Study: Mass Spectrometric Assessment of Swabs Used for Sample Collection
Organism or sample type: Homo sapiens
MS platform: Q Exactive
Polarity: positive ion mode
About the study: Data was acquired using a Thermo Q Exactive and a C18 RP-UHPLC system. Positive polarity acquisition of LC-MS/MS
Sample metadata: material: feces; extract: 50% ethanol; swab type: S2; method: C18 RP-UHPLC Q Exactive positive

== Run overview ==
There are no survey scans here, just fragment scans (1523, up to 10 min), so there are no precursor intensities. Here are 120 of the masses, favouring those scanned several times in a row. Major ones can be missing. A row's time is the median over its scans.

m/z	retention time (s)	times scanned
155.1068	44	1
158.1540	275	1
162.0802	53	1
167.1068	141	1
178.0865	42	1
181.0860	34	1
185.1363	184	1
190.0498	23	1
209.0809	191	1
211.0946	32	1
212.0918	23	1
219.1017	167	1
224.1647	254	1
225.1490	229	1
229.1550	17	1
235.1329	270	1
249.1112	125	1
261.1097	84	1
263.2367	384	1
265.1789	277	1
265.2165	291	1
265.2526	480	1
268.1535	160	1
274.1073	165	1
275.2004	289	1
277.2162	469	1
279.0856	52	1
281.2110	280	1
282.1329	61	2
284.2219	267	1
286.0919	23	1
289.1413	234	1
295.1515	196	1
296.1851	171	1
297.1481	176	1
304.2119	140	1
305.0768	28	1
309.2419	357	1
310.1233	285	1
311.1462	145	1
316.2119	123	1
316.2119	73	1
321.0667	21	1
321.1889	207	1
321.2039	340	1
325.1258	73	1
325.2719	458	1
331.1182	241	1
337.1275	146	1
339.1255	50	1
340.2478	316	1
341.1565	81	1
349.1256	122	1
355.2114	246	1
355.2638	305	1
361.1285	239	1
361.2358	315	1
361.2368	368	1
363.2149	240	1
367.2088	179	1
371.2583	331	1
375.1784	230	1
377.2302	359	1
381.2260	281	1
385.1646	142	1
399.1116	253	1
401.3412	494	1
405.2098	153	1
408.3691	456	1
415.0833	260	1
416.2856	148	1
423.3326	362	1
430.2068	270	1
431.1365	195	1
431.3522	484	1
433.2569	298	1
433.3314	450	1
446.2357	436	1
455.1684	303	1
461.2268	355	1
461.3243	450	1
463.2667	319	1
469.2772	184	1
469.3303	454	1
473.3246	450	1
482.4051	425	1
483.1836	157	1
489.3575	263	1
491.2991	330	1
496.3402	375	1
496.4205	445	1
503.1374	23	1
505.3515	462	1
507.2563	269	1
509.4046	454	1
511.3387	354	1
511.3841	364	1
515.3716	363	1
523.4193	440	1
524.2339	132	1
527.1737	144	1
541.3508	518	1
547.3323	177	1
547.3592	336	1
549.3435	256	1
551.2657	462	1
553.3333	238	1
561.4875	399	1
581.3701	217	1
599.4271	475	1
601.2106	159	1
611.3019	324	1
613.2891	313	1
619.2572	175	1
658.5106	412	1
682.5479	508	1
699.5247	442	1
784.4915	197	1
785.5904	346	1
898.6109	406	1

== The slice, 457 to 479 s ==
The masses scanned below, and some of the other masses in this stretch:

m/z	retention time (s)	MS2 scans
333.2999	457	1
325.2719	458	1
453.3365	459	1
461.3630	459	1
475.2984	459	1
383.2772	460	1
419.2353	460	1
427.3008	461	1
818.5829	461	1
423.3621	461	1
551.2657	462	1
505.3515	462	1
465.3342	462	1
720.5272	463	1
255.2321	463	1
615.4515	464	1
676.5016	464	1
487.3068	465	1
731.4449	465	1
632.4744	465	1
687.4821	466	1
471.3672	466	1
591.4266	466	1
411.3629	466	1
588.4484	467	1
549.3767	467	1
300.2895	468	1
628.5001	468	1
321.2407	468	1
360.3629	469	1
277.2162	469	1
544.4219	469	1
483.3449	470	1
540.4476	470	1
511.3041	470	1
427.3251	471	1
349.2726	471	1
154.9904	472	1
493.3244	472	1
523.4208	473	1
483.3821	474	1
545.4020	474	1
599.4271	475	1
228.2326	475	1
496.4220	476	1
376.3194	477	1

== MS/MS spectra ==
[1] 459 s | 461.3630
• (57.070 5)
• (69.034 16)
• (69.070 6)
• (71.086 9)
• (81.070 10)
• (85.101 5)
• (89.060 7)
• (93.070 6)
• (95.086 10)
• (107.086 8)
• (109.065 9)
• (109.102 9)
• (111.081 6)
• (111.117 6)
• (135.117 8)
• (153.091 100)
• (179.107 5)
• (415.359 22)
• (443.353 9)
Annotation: Ion formula C29H49O4+; adduct and structure open.
Peak assignments:
57.070 C4H9+
69.034 C4H5O+
69.070 C5H9+
71.086 C5H11+
81.070 C6H9+
85.101 C6H13+
93.070 C7H9+
95.086 C7H11+
107.086 C8H11+
109.065 C7H9O+
109.102 C8H13+
111.081 C7H11O+
111.117 C8H15+
135.117 C10H15+
153.091 C9H13O2+
179.107 C11H15O2+
415.359 C28H47O2+ loss of CH2O2
443.353 C29H47O3+ loss of H2O

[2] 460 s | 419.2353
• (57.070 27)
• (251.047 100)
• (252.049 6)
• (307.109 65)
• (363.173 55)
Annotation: Ion formula C24H36O4P+; adduct and structure open. May be an in-source fragment.
Peak assignments:
57.070 C4H9+
251.047 C12H12O4P+ loss of C12H24
307.109 C16H20O4P+ loss of C8H16
363.173 C20H28O4P+ loss of C4H8

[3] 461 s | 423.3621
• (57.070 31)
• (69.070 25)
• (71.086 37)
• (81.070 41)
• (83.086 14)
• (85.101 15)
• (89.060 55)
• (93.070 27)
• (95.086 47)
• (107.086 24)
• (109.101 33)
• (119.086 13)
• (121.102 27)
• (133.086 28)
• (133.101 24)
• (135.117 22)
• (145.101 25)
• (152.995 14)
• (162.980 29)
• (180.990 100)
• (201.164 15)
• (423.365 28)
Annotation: Ion formula C30H47O+; adduct and structure open. This ion alone may not settle the call.
Peak assignments:
57.070 C4H9+
69.070 C5H9+
71.086 C5H11+
81.070 C6H9+
83.086 C6H11+
85.101 C6H13+
93.070 C7H9+
95.086 C7H11+
107.086 C8H11+
109.101 C8H13+
119.086 C9H11+
121.102 C9H13+
133.101 C10H13+
135.117 C10H15+
145.101 C11H13+
201.164 C15H21+
423.365 precursor

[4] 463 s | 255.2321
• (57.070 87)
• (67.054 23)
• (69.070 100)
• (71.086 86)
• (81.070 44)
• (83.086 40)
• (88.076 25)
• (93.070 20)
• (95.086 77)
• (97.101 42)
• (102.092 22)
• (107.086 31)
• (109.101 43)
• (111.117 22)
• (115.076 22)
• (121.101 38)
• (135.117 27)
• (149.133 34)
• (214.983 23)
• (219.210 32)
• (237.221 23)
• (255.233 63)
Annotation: Ion formula C16H31O2+; adduct and structure open.
Peak assignments:
57.070 C4H9+ loss of C12H22O2
67.054 C5H7+ loss of C11H24O2
69.070 C5H9+ loss of C11H22O2
71.086 C5H11+ loss of C11H20O2
81.070 C6H9+ loss of C10H22O2
83.086 C6H11+ loss of C10H20O2
93.070 C7H9+
95.086 C7H11+ loss of C9H20O2
97.101 C7H13+ loss of C9H18O2
107.086 C8H11+
109.101 C8H13+ loss of C8H18O2
111.117 C8H15+ loss of C8H16O2
115.076 C6H11O2+ loss of C10H20
121.101 C9H13+
135.117 C10H15+
219.210 C16H27+ loss of 2 H2O
237.221 C16H29O+ loss of H2O
255.233 precursor

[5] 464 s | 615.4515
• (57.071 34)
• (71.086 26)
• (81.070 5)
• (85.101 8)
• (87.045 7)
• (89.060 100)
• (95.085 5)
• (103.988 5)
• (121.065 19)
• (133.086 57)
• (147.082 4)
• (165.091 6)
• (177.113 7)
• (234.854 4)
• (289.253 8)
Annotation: Small ions: 133.086 C6H13O3+, 121.065 C8H9O+, 89.060 C4H9O2+, 87.045 C4H7O2+, 85.101 C6H13+, 71.086 C5H11+, 57.071 C4H9+. Possible markers: 133.086 (polyethylene glycol unit), 89.060 (polyethylene glycol unit). No formula scored well. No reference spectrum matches.

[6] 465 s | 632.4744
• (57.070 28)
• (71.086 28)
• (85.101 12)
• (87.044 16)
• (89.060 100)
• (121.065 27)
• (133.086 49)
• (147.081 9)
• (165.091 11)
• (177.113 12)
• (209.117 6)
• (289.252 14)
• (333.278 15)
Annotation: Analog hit: Nonoxynol-9 | CCCCCCCCCc1ccc(OCCOCCOCCOCCOCCOCCOCCOCCOCCO)cc1 | [M+NH4]+ | delta -1.9793 | +CH2 -O. Likely C34H62O9, observed as [M+NH4]+. The scaffold is a hypothesis.
Peak assignments:
57.070 C4H9+
71.086 C5H11+
85.101 C6H13+
87.044 C4H7O2+
121.065 C8H9O+
147.081 C10H11O+
165.091 C10H13O2+
209.117 C12H17O3+
289.252 C20H33O+
333.278 C22H37O2+

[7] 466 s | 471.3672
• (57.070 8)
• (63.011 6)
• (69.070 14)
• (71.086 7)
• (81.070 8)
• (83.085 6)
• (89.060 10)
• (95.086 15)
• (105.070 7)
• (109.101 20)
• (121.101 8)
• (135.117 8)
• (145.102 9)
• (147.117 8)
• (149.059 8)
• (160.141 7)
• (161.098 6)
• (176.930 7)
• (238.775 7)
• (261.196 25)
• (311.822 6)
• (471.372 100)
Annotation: Small ions: 147.117 C11H15+, 145.102 C11H13+, 135.117 C10H15+, 121.101 C9H13+, 109.101 C8H13+, 105.070 C8H9+, 95.086 C7H11+, 89.060 C4H9O2+, 83.085 C6H11+, 81.070 C6H9+, 71.086 C5H11+, 69.070 C5H9+, 57.070 C4H9+. Possible markers: 89.060 (polyethylene glycol unit). No formula scored well. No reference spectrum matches.

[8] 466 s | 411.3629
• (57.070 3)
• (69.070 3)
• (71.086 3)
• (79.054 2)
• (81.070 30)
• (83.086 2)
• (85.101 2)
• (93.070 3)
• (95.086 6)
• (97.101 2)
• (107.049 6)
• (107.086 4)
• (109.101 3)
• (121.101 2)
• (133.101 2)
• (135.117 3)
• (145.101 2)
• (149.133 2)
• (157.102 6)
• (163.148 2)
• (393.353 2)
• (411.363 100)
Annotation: Ion formula C29H47O+; adduct and structure open.
Peak assignments:
57.070 C4H9+
69.070 C5H9+
71.086 C5H11+
79.054 C6H7+
81.070 C6H9+
83.086 C6H11+
85.101 C6H13+
93.070 C7H9+
95.086 C7H11+
97.101 C7H13+
107.049 C7H7O+
107.086 C8H11+
109.101 C8H13+
121.101 C9H13+
133.101 C10H13+
135.117 C10H15+
145.101 C11H13+
149.133 C11H17+
157.102 C12H13+
163.148 C12H19+
393.353 C29H45+ loss of H2O
411.363 precursor

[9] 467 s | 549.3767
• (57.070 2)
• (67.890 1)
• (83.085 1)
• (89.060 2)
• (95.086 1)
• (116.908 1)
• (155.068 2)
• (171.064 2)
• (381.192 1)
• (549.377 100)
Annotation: C30H54NaO7+; most likely C30H54O7 as [M+Na]+. No structure assigned. This ion alone may not settle the call.
Peak assignments:
57.070 C4H9+
83.085 C6H11+
95.086 C7H11+
155.068 C6H12NaO3+
171.064 C6H12NaO4+
549.377 precursor

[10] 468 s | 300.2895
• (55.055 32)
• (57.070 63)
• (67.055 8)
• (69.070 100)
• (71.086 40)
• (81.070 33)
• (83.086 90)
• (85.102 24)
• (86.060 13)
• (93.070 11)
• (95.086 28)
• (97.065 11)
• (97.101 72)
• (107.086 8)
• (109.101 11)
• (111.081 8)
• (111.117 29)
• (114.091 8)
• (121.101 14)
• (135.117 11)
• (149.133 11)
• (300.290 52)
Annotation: Ion formula C18H38NO2+; adduct and structure open. Class: Fatty Acyls.
Peak assignments:
55.055 C4H7+
57.070 C4H9+
67.055 C5H7+
69.070 C5H9+
71.086 C5H11+
81.070 C6H9+
83.086 C6H11+
85.102 C6H13+
86.060 C4H8NO+
93.070 C7H9+
95.086 C7H11+
97.065 C6H9O+
97.101 C7H13+
107.086 C8H11+
109.101 C8H13+
111.081 C7H11O+
111.117 C8H15+ loss of C10H23NO2
114.091 C6H12NO+ loss of C12H26O
121.101 C9H13+
135.117 C10H15+
149.133 C11H17+
300.290 precursor
Chance of each structure for C18H37NO2 [M+H]+:
6-hydroxyoctadecanamide, CCCCCCCCCCCCC(O)CCCCC(N)=O 5%
7-hydroxyoctadecanamide, CCCCCCCCCCCC(O)CCCCCC(N)=O 4%
3-hydroxyoctadecanamide, CCCCCCCCCCCCCCCC(O)CC(N)=O (in silico) 4%
4-hydroxyoctadecanamide, CCCCCCCCCCCCCCC(O)CCC(N)=O 3%
none of these 84%

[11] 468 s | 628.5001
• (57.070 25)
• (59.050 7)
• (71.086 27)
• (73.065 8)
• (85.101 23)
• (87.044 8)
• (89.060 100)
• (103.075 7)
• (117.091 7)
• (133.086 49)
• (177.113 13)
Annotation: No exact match. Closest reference: Polidocanol, CCCCCCCCCCCCOCCOCCOCCOCCOCCOCCOCCOCCOCCO ([M+NH4]+ 600.4681), shifted by +28.0313 (+C2H4). Ion C32H70NO10+, neutral C32H66O10. Likely change: C2H4 more (chain two carbons longer, or two methyls). Treat the relationship as a lead only.
Peak assignments:
57.070 C4H9+
71.086 C5H11+
73.065 C4H9O+
85.101 C6H13+
87.044 C4H7O2+
89.060 C4H9O2+
117.091 C6H13O2+
133.086 C6H13O3+
177.113 C8H17O4+

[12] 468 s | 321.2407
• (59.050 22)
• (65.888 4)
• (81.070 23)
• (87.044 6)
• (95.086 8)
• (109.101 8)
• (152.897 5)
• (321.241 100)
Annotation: Tentative composition C18H34NaO3+. This scan alone may not settle the call.
Peak assignments:
59.050 C3H7O+
81.070 C6H9+
87.044 C4H7O2+
95.086 C7H11+
109.101 C8H13+
321.241 precursor

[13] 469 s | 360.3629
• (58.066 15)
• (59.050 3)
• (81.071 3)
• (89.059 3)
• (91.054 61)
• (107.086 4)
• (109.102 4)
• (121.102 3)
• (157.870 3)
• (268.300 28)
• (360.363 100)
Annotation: Ion formula C25H46N+; adduct and structure open.
Peak assignments:
58.066 C3H8N+
81.071 C6H9+
91.054 C7H7+
107.086 C8H11+
109.102 C8H13+
121.102 C9H13+
268.300 C18H38N+ loss of C7H8
360.363 precursor

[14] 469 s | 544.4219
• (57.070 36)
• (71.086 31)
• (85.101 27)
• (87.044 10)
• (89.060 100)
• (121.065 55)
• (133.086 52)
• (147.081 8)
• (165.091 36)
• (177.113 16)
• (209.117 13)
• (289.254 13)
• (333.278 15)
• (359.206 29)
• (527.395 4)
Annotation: Elutes with scan 9, and the two masses fit one molecule, C30H54O7, as [M+Na]+ there and [M+NH4]+ here. So this ion is probably C30H58NO7+.
Peak assignments:
57.070 C4H9+
71.086 C5H11+
85.101 C6H13+
87.044 C4H7O2+
121.065 C8H9O+
147.081 C10H11O+
165.091 C10H13O2+
209.117 C12H17O3+
289.254 C20H33O+
359.206 C18H31O7+ loss of C12H27N
527.395 C30H55O7+ loss of NH3

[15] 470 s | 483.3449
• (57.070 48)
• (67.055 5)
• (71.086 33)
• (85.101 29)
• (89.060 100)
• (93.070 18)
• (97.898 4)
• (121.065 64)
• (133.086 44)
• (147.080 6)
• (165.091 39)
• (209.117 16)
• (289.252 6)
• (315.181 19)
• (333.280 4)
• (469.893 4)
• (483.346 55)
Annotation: Tentative composition C29H48NaO4+. This spectrum alone may not be enough to confirm it.
Peak assignments:
57.070 C4H9+
67.055 C5H7+
71.086 C5H11+
85.101 C6H13+
93.070 C7H9+
121.065 C8H9O+
147.080 C10H11O+
165.091 C10H13O2+
209.117 C12H17O3+
289.252 C20H33O+ loss of C9H15NaO3
333.280 C22H37O2+ loss of C7H11NaO2
483.346 precursor

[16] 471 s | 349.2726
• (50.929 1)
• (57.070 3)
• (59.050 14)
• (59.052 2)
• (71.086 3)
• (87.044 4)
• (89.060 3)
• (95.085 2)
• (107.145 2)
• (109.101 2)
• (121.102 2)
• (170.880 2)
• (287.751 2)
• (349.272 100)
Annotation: Small ions: 121.102 C9H13+, 109.101 C8H13+, 95.085 C7H11+, 89.060 C4H9O2+, 87.044 C4H7O2+, 71.086 C5H11+, 59.050 C3H7O+, 57.070 C4H9+. Possible markers: 89.060 (polyethylene glycol unit). Candidate ion formulas, none certain: C22H37O3+, score 0.44. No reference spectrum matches.

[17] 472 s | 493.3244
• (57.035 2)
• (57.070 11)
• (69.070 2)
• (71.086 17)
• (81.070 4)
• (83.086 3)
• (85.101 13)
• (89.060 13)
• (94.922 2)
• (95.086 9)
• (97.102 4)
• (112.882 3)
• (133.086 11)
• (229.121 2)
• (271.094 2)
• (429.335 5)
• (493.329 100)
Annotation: Small ions: 133.086 C6H13O3+, 97.102 C7H13+, 95.086 C7H11+, 89.060 C4H9O2+, 85.101 C6H13+, 83.086 C6H11+, 81.070 C6H9+, 71.086 C5H11+, 69.070 C5H9+, 57.070 C4H9+. Possible markers: 133.086 (polyethylene glycol unit), 89.060 (polyethylene glycol unit). Candidate ion formulas, none certain: C25H46N2NaO6+, score 0.24. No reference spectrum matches.

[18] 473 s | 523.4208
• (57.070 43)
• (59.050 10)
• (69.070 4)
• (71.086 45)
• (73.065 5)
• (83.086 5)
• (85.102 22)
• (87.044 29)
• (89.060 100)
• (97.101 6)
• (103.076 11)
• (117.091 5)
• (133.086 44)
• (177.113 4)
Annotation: Ion formula C28H59O8+; adduct and structure open.
Peak assignments:
57.070 C4H9+
59.050 C3H7O+
69.070 C5H9+
71.086 C5H11+
73.065 C4H9O+
83.086 C6H11+
85.102 C6H13+
87.044 C4H7O2+
97.101 C7H13+
103.076 C5H11O2+
117.091 C6H13O2+

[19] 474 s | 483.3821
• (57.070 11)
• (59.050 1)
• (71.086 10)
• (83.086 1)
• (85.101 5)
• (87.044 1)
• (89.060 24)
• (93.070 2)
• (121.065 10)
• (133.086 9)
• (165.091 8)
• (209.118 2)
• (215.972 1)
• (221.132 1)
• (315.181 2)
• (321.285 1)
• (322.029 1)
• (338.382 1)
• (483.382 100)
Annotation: Small ions: 165.091 C10H13O2+, 133.086 C6H13O3+, 121.065 C8H9O+, 93.070 C7H9+, 89.060 C4H9O2+, 87.044 C4H7O2+, 85.101 C6H13+, 71.086 C5H11+, 57.070 C4H9+. Possible markers: 133.086 (polyethylene glycol unit), 89.060 (polyethylene glycol unit). No formula scored well. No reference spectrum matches.

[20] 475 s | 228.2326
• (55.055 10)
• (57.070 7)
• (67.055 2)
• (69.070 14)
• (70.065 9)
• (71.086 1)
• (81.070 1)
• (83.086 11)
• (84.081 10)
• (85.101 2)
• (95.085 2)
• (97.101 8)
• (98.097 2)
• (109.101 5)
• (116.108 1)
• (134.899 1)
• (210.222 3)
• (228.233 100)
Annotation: C14H30NO+; most likely C14H29NO as [M+H]+. No structure assigned.
Peak assignments:
55.055 C4H7+ loss of C10H23NO
57.070 C4H9+ loss of C10H21NO
67.055 C5H7+
69.070 C5H9+ loss of C9H21NO
70.065 C4H8N+ loss of C10H22O
71.086 C5H11+ loss of C9H19NO
81.070 C6H9+
83.086 C6H11+ loss of C8H19NO
84.081 C5H10N+ loss of C9H20O
85.101 C6H13+ loss of C8H17NO
95.085 C7H11+
97.101 C7H13+ loss of C7H17NO
98.097 C6H12N+ loss of C8H18O
109.101 C8H13+
116.108 C6H14NO+ loss of C8H16
210.222 C14H28N+ loss of H2O
228.233 precursor

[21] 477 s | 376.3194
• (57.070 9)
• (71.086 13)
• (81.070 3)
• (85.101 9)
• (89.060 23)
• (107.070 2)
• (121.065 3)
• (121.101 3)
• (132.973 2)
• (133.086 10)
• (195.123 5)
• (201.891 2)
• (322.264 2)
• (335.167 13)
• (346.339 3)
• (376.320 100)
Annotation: Tentative composition C22H43NNaO2+. This ion alone may not settle the call.
Peak assignments:
57.070 C4H9+
71.086 C5H11+
81.070 C6H9+
85.101 C6H13+
121.065 C8H9O+
121.101 C9H13+
376.320 precursor

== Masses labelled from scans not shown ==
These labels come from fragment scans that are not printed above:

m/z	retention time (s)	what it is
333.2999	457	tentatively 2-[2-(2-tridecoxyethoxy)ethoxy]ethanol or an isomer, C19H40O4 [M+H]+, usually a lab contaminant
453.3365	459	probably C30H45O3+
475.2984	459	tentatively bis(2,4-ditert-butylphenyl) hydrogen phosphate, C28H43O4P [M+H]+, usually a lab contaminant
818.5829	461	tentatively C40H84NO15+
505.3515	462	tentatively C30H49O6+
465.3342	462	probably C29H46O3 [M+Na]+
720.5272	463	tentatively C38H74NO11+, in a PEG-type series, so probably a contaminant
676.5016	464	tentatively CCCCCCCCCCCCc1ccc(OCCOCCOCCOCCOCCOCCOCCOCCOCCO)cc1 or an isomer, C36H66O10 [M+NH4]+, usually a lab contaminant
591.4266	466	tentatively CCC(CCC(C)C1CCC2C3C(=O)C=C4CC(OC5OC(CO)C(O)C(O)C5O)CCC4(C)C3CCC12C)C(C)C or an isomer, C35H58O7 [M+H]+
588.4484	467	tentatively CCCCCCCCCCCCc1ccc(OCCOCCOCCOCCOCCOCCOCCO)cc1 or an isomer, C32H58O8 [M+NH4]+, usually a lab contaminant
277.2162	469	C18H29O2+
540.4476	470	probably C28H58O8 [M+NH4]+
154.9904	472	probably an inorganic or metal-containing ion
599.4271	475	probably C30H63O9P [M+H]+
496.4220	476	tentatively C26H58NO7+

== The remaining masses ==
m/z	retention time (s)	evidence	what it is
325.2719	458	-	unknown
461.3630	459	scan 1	C29H49O4+
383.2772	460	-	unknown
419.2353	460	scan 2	C24H36O4P+
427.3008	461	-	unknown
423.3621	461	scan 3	probably C30H47O+
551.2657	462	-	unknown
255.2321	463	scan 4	C16H31O2+
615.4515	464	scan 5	unknown
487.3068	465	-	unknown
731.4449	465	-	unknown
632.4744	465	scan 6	probably C34H62O9 [M+NH4]+, in a PEG-type series, so probably a contaminant
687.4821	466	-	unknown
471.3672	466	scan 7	unknown
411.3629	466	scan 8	C29H47O+
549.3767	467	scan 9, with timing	probably [M+Na]+ of the molecule that gives 544.4219 (C30H54O7), in a PEG-type series, so probably a contaminant
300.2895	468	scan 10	C18H38NO2+
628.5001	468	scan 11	probably C32H66O10 [M+NH4]+
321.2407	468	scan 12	tentatively C18H34NaO3+
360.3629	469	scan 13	C25H46N+
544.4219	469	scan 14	probably C30H54O7 [M+NH4]+, in a PEG-type series, so probably a contaminant
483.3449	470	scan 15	tentatively C29H48NaO4+
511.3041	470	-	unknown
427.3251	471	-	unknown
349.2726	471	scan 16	unknown
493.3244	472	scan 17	unknown
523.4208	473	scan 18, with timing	probably [M+H]+ of the molecule that gives 540.4476 (C28H58O8)
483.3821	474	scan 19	unknown
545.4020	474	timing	probably [M+Na]+ of the molecule that gives 540.4476 (C28H58O8)
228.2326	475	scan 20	probably C14H29NO [M+H]+
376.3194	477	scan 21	tentatively C22H43NNaO2+

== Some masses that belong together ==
- At 469 s, 2 masses probably come from one molecule, C30H54O7, in a PEG-type series, so probably a contaminant: 544.4219 [M+NH4]+ and 549.3767 [M+Na]+.
- At 470 s, 3 masses probably come from one molecule, C28H58O8: 540.4476 [M+NH4]+, 523.4208 [M+H]+ and 545.4020 [M+Na]+.